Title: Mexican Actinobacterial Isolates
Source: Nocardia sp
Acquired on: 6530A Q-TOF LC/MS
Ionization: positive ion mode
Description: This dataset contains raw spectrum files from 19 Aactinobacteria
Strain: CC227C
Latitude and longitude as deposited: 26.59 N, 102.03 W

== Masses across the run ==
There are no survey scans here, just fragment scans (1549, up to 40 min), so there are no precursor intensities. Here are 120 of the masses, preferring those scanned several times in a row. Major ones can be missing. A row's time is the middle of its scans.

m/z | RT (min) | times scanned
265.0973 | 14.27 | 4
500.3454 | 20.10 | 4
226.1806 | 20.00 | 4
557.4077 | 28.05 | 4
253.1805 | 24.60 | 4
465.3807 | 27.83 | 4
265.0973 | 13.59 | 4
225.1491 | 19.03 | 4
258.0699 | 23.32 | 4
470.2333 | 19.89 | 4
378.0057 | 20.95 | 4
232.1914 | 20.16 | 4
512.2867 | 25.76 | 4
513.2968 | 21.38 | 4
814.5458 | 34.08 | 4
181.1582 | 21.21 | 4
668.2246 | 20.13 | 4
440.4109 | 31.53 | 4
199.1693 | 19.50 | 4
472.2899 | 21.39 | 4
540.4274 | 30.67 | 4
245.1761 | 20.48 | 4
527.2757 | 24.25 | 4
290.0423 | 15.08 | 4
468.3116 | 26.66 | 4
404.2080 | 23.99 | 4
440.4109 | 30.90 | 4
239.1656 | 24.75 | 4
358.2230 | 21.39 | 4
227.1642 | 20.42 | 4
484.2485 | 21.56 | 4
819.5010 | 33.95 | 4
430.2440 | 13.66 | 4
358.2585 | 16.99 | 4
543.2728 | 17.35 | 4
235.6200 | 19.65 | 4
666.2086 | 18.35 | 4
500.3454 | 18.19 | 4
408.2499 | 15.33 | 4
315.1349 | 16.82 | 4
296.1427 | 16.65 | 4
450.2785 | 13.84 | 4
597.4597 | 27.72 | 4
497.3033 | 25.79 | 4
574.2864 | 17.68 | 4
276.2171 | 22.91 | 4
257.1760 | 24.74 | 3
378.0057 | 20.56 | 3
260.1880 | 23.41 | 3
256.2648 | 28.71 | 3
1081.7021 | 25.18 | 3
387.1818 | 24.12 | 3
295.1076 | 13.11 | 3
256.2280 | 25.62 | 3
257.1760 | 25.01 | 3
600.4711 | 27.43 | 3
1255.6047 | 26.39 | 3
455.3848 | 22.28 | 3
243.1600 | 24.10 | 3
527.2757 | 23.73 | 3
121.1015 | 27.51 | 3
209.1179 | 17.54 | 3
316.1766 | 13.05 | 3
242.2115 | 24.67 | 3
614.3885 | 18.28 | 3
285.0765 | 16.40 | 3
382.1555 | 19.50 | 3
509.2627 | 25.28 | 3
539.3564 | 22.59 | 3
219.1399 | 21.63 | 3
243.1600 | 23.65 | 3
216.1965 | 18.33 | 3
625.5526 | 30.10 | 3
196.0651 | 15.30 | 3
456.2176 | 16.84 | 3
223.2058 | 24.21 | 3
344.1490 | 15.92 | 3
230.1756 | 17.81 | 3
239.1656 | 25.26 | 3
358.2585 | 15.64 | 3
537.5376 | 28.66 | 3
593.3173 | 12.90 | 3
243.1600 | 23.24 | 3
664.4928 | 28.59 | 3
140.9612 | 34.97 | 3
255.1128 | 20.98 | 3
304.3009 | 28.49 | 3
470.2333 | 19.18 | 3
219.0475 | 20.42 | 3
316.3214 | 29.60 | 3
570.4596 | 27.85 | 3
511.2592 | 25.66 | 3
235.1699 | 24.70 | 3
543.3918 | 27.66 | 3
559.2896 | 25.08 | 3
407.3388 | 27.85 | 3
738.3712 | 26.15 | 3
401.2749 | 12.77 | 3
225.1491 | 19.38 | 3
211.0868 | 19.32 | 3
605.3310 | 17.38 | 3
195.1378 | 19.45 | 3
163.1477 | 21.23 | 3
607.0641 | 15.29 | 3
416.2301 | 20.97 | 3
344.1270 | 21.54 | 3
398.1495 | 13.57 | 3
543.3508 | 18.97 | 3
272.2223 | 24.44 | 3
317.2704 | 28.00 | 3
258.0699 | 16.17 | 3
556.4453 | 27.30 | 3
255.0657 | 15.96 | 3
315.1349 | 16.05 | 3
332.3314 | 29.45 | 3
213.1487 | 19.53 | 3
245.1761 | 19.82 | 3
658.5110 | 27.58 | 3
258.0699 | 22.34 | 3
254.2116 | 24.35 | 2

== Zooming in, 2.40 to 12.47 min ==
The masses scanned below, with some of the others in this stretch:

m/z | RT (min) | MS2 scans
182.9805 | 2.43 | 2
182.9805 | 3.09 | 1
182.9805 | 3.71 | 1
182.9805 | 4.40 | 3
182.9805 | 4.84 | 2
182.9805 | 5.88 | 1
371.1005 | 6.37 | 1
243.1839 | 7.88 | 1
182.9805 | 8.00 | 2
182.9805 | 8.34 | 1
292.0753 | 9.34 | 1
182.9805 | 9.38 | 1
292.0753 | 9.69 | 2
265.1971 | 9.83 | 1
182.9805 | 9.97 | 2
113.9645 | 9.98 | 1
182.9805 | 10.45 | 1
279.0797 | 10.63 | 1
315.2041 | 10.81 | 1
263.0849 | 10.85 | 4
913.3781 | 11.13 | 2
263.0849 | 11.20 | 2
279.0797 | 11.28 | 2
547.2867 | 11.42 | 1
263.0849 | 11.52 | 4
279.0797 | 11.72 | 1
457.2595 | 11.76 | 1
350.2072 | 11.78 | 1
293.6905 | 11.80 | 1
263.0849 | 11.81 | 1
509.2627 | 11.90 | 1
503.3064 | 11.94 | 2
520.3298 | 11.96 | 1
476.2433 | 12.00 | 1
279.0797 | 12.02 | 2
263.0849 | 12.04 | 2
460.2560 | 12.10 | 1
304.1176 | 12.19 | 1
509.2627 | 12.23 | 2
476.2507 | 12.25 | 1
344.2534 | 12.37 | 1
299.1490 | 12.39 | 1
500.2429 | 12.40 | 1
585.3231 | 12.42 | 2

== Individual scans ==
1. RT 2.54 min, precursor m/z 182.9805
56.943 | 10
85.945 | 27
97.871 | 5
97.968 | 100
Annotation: Likely inorganic or metal-containing ion. A better scan would help confirm this. (p = 0.78)

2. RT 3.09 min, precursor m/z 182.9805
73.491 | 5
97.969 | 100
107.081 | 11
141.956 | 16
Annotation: Likely inorganic or metal-containing ion. A better scan would help confirm this. (p = 0.78)

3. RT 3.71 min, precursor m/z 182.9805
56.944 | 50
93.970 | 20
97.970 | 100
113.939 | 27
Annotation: Likely inorganic or metal-containing ion. A better scan would help confirm this. (p = 0.78)

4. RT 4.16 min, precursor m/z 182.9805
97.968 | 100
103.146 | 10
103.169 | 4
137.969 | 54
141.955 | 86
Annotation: Likely inorganic or metal-containing ion. A better scan would help confirm this. (p = 0.78)

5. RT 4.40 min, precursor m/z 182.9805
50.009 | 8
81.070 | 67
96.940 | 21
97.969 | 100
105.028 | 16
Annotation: Likely inorganic or metal-containing ion. A better scan would help confirm this. (p = 0.76)

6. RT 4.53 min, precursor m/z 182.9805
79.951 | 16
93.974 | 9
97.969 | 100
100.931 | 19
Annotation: Likely inorganic or metal-containing ion. A better scan would help confirm this. (p = 0.77)

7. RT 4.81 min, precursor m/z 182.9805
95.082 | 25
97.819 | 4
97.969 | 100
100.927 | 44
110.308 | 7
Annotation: Likely inorganic or metal-containing ion. A better scan would help confirm this. (p = 0.78)

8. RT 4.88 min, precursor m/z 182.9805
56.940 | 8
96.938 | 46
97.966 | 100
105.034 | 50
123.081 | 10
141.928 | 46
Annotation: Likely inorganic or metal-containing ion. A better scan would help confirm this. (p = 0.78)

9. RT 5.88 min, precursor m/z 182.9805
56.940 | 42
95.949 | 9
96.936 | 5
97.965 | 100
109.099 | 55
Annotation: Likely inorganic or metal-containing ion. (p = 0.80)

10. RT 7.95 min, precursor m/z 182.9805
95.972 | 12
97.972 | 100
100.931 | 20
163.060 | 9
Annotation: Likely inorganic or metal-containing ion. A better scan would help confirm this. (p = 0.74)

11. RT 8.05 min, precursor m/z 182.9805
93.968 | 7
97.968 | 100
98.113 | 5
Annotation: Likely inorganic or metal-containing ion. A better scan would help confirm this. (p = 0.73)

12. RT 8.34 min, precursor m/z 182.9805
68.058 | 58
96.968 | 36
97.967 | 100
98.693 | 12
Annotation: Likely inorganic or metal-containing ion. A better scan would help confirm this. (p = 0.71)

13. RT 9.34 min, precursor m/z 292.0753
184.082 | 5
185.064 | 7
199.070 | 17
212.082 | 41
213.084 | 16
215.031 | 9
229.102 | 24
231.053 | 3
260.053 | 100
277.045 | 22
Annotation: Ion formula probably C13H14N3O3S+. Some main peaks are unassigned, so the spectrum may be mixed.

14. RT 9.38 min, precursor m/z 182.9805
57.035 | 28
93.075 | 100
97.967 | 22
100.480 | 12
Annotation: Likely inorganic or metal-containing ion. A better scan would help confirm this. (p = 0.77)

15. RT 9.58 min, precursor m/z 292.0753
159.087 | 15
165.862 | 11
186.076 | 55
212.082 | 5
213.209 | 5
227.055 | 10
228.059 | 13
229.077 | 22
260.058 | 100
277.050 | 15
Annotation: The ion is C13H14N3O3S+. A better scan would help confirm this. Some main peaks are unassigned, so the spectrum may be mixed.

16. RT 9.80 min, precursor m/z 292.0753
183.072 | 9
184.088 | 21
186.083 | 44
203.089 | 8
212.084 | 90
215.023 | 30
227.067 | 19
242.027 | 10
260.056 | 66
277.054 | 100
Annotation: The ion is C13H14N3O3S+. A better scan would help confirm this.

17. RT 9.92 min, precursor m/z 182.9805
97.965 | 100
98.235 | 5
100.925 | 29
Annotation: Likely inorganic or metal-containing ion. (p = 0.80)

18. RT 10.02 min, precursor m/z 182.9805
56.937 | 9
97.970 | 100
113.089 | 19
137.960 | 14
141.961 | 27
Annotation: Likely inorganic or metal-containing ion. A better scan would help confirm this. (p = 0.78)

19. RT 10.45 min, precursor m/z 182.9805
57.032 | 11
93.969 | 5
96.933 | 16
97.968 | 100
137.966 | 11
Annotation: Likely inorganic or metal-containing ion. (p = 0.80)

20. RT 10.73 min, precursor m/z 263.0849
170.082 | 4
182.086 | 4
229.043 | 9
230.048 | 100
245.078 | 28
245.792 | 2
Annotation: Likely formula C13H14N2O2S ([M+H]+, ion C13H15N2O2S+). (p = 0.85).
Annotated peaks: 229.043 = C12H9N2OS+
Possible structures for C13H14N2O2S [M+H]+ (probability): 0.46 COc1cc(-c2ccccn2)nc(CO)c1SC; 0.54 other

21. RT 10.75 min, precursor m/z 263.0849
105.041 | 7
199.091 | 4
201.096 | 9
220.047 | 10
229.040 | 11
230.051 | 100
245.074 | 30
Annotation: Likely formula C13H14N2O2S ([M+H]+, ion C13H15N2O2S+). (p = 0.88).
Annotated peaks: 229.040 = C12H9N2OS+; 245.074 = C13H13N2OS+ loss of H2O
Possible structures for C13H14N2O2S [M+H]+ (probability): 0.46 COc1cc(-c2ccccn2)nc(CO)c1SC; 0.54 other

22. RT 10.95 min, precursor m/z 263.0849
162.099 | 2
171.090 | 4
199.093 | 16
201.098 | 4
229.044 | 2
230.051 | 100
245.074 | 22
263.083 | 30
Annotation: Likely formula C13H14N2O2S ([M+H]+, ion C13H15N2O2S+). (p = 0.88).
Annotated peaks: 171.090 = C11H11N2+ loss of C2H4O2S; 245.074 = C13H13N2OS+ loss of H2O; 263.083 = C13H15N2O2S+ (precursor)
Possible structures for C13H14N2O2S [M+H]+ (probability): 0.46 COc1cc(-c2ccccn2)nc(CO)c1SC; 0.54 other

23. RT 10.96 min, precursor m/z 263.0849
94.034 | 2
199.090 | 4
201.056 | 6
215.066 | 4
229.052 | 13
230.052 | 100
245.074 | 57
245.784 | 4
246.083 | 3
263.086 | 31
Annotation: Likely formula C13H14N2O2S ([M+H]+, ion C13H15N2O2S+). (p = 0.87).
Annotated peaks: 245.074 = C13H13N2OS+ loss of H2O; 263.086 = C13H15N2O2S+ (precursor)
Possible structures for C13H14N2O2S [M+H]+ (probability): 0.46 COc1cc(-c2ccccn2)nc(CO)c1SC; 0.54 other

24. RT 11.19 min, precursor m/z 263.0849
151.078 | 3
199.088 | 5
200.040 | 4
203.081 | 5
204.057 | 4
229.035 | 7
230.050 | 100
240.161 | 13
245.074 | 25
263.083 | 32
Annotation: Likely formula C13H14N2O2S ([M+H]+, ion C13H15N2O2S+). (p = 0.88).
Annotated peaks: 203.081 = C11H11N2O2+ loss of C2H4S; 245.074 = C13H13N2OS+ loss of H2O; 263.083 = C13H15N2O2S+ (precursor)
Possible structures for C13H14N2O2S [M+H]+ (probability): 0.46 COc1cc(-c2ccccn2)nc(CO)c1SC; 0.54 other

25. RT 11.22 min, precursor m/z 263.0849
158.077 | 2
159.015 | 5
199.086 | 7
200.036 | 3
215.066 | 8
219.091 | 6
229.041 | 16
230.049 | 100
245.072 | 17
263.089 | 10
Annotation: Likely formula C13H14N2O2S ([M+H]+, ion C13H15N2O2S+). (p = 0.88).
Annotated peaks: 199.086 = C12H11N2O+ loss of CH4OS; 215.066 = C12H11N2S+ loss of CH4O2; 229.041 = C12H9N2OS+; 245.072 = C13H13N2OS+ loss of H2O
Possible structures for C13H14N2O2S [M+H]+ (probability): 0.46 COc1cc(-c2ccccn2)nc(CO)c1SC; 0.54 other

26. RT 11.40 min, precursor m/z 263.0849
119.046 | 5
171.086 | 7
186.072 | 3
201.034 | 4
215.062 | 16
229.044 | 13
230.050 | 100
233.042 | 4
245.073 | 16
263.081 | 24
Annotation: Likely formula C13H14N2O2S ([M+H]+, ion C13H15N2O2S+). (p = 0.87).
Annotated peaks: 215.062 = C12H11N2S+ loss of CH4O2; 229.044 = C12H9N2OS+; 245.073 = C13H13N2OS+ loss of H2O; 263.081 = C13H15N2O2S+ (precursor)
Possible structures for C13H14N2O2S [M+H]+ (probability): 0.46 COc1cc(-c2ccccn2)nc(CO)c1SC; 0.54 other

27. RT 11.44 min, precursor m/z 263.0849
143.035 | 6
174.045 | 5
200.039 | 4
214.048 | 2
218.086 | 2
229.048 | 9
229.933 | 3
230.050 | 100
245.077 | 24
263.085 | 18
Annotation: Formula candidates: C9H15N2O7+ 0.12.

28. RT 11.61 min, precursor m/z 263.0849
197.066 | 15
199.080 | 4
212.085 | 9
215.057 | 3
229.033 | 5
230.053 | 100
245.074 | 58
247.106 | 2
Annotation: Likely formula C13H14N2O2S ([M+H]+, ion C13H15N2O2S+). A better scan would help confirm this. (p = 0.84).
Annotated peaks: 245.074 = C13H13N2OS+ loss of H2O
Possible structures for C13H14N2O2S [M+H]+ (probability): 0.38 COc1cc(-c2ccccn2)nc(CO)c1SC; 0.62 other

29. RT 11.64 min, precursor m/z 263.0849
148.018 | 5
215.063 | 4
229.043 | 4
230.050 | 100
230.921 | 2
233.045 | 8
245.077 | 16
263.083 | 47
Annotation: Likely formula C13H14N2O2S ([M+H]+, ion C13H15N2O2S+). (p = 0.89).
Possible structures for C13H14N2O2S [M+H]+ (probability): 0.46 COc1cc(-c2ccccn2)nc(CO)c1SC; 0.54 other

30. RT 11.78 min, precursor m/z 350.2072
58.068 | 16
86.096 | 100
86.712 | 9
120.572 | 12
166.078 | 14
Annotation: Ion formula probably C18H28N3O4+. (p = 0.71).
Annotated peaks: 86.096 = C5H12N+
Possible structures for C18H24N2O4 [M+NH4]+ (probability): 0.15 CCOC(=O)c1oc2ccccc2c1NC(=O)CCN(CC)CC; 0.85 other

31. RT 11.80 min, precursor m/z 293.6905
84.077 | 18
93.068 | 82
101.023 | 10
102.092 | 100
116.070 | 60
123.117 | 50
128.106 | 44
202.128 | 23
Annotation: No confident match or formula.

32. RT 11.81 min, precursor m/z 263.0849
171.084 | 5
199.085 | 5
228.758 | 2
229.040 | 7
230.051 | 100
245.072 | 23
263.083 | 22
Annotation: Likely formula C13H14N2O2S ([M+H]+, ion C13H15N2O2S+). (p = 0.90).
Annotated peaks: 199.085 = C12H11N2O+ loss of CH4OS; 229.040 = C12H9N2OS+; 245.072 = C13H13N2OS+ loss of H2O; 263.083 = C13H15N2O2S+ (precursor)
Possible structures for C13H14N2O2S [M+H]+ (probability): 0.46 COc1cc(-c2ccccn2)nc(CO)c1SC; 0.54 other

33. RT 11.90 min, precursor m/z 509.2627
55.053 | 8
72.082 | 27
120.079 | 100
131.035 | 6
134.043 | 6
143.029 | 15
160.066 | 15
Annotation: Small ions: 72.082 C4H10N+, 55.053 C4H7+.

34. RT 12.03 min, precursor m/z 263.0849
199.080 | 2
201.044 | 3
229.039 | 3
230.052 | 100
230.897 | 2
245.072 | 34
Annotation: Likely formula C13H14N2O2S ([M+H]+, ion C13H15N2O2S+). (p = 0.90).
Annotated peaks: 245.072 = C13H13N2OS+ loss of H2O
Possible structures for C13H14N2O2S [M+H]+ (probability): 0.46 COc1cc(-c2ccccn2)nc(CO)c1SC; 0.54 other

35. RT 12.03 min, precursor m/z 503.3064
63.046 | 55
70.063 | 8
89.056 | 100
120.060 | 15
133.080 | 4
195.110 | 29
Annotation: The ion is C22H47O12+. A better scan would help confirm this. Some main peaks are unassigned, so the spectrum may be mixed.

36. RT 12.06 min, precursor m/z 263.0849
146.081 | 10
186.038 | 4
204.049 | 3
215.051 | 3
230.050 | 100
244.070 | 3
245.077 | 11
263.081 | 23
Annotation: Likely formula C13H14N2O2S ([M+H]+, ion C13H15N2O2S+). (p = 0.88).
Annotated peaks: 186.038 = C11H8NS+ loss of C2H7NO2; 245.077 = C13H13N2OS+ loss of H2O; 263.081 = C13H15N2O2S+ (precursor)
Possible structures for C13H14N2O2S [M+H]+ (probability): 0.46 COc1cc(-c2ccccn2)nc(CO)c1SC; 0.54 other

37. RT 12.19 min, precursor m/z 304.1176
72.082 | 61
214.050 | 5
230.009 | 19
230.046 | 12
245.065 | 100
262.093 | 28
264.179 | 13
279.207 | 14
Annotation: Formula candidates: C16H18NO5+ 0.68. If right, neutral C16H17NO5, [M+H]+. Assuming C16H18NO5+: assigned product ions: 230.046 C12H8NO4+, 214.050 C12H8NO3+, 72.082 C4H10N+.

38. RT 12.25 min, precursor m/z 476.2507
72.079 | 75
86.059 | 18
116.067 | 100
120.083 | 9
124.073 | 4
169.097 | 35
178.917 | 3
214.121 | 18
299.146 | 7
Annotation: Small ions: 86.059 C4H8NO+, 72.079 C4H10N+.

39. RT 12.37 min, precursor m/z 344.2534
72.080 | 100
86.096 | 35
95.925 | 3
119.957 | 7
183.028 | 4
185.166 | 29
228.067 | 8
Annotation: Likely formula C17H33N3O4 ([M+H]+, ion C17H34N3O4+). (p = 0.96). Class: Polypeptides.
Annotated peaks: 72.080 = C4H10N+; 86.096 = C5H12N+; 185.166 = C10H21N2O+

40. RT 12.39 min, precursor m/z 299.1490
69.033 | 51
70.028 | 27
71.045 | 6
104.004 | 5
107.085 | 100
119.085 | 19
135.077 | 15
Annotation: The ion is C15H23O6+. (p = 0.97).
Annotated peaks: 69.033 = C4H5O+; 107.085 = C8H11+; 119.085 = C9H11+

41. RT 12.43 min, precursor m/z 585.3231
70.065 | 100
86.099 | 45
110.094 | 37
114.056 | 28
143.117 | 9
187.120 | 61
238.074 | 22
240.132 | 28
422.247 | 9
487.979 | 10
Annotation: Small ions: 114.056 C5H8NO2+, 70.065 C4H8N+.

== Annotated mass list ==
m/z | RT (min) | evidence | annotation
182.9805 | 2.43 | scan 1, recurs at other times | probably an inorganic or metal-containing ion (perhaps background, or a peak's tail)
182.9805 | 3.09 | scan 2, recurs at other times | probably an inorganic or metal-containing ion (perhaps background, or a peak's tail)
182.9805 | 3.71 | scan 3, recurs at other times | probably an inorganic or metal-containing ion (perhaps background, or a peak's tail)
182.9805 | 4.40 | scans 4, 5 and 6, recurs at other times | probably an inorganic or metal-containing ion (perhaps background, or a peak's tail)
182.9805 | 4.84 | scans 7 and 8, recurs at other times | probably an inorganic or metal-containing ion (perhaps background, or a peak's tail)
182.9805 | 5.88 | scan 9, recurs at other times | probably an inorganic or metal-containing ion (perhaps background, or a peak's tail)
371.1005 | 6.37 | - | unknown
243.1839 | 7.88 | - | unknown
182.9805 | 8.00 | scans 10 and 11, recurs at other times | probably an inorganic or metal-containing ion (perhaps background, or a peak's tail)
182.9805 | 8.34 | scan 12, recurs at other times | probably an inorganic or metal-containing ion (perhaps background, or a peak's tail)
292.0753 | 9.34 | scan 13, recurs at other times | tentatively C13H14N3O3S+ (the spectrum may be mixed) (perhaps background, or a peak's tail)
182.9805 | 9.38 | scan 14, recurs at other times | probably an inorganic or metal-containing ion (perhaps background, or a peak's tail)
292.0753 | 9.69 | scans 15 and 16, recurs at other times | probably C13H14N3O3S+ (the spectrum may be mixed) (perhaps background, or a peak's tail)
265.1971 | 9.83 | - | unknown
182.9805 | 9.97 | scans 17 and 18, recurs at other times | probably an inorganic or metal-containing ion (perhaps background, or a peak's tail)
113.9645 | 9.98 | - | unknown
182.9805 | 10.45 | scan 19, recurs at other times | probably an inorganic or metal-containing ion (perhaps background, or a peak's tail)
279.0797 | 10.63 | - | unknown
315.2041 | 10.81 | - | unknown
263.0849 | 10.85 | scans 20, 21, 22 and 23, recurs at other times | probably C13H14N2O2S [M+H]+ (perhaps background, or a peak's tail)
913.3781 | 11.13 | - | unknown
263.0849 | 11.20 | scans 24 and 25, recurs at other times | probably C13H14N2O2S [M+H]+ (perhaps background, or a peak's tail)
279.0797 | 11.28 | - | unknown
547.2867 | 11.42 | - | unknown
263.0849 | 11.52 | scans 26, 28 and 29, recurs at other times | probably C13H14N2O2S [M+H]+ (perhaps background, or a peak's tail)
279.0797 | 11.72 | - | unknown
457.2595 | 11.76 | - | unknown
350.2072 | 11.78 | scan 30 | tentatively C18H28N3O4+
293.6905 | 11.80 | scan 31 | unknown
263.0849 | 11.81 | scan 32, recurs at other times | probably C13H14N2O2S [M+H]+ (perhaps background, or a peak's tail)
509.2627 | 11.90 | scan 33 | unknown
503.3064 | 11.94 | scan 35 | probably C22H47O12+ (the spectrum may be mixed)
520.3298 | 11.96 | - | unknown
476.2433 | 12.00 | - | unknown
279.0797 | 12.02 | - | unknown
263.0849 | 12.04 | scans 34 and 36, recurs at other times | probably C13H14N2O2S [M+H]+ (perhaps background, or a peak's tail)
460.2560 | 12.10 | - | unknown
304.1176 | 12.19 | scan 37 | unknown
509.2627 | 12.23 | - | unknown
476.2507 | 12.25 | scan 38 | unknown
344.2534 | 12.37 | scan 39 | probably C17H33N3O4 [M+H]+
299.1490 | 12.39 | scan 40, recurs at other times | C15H23O6+ (perhaps background, or a peak's tail)
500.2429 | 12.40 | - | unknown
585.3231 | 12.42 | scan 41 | unknown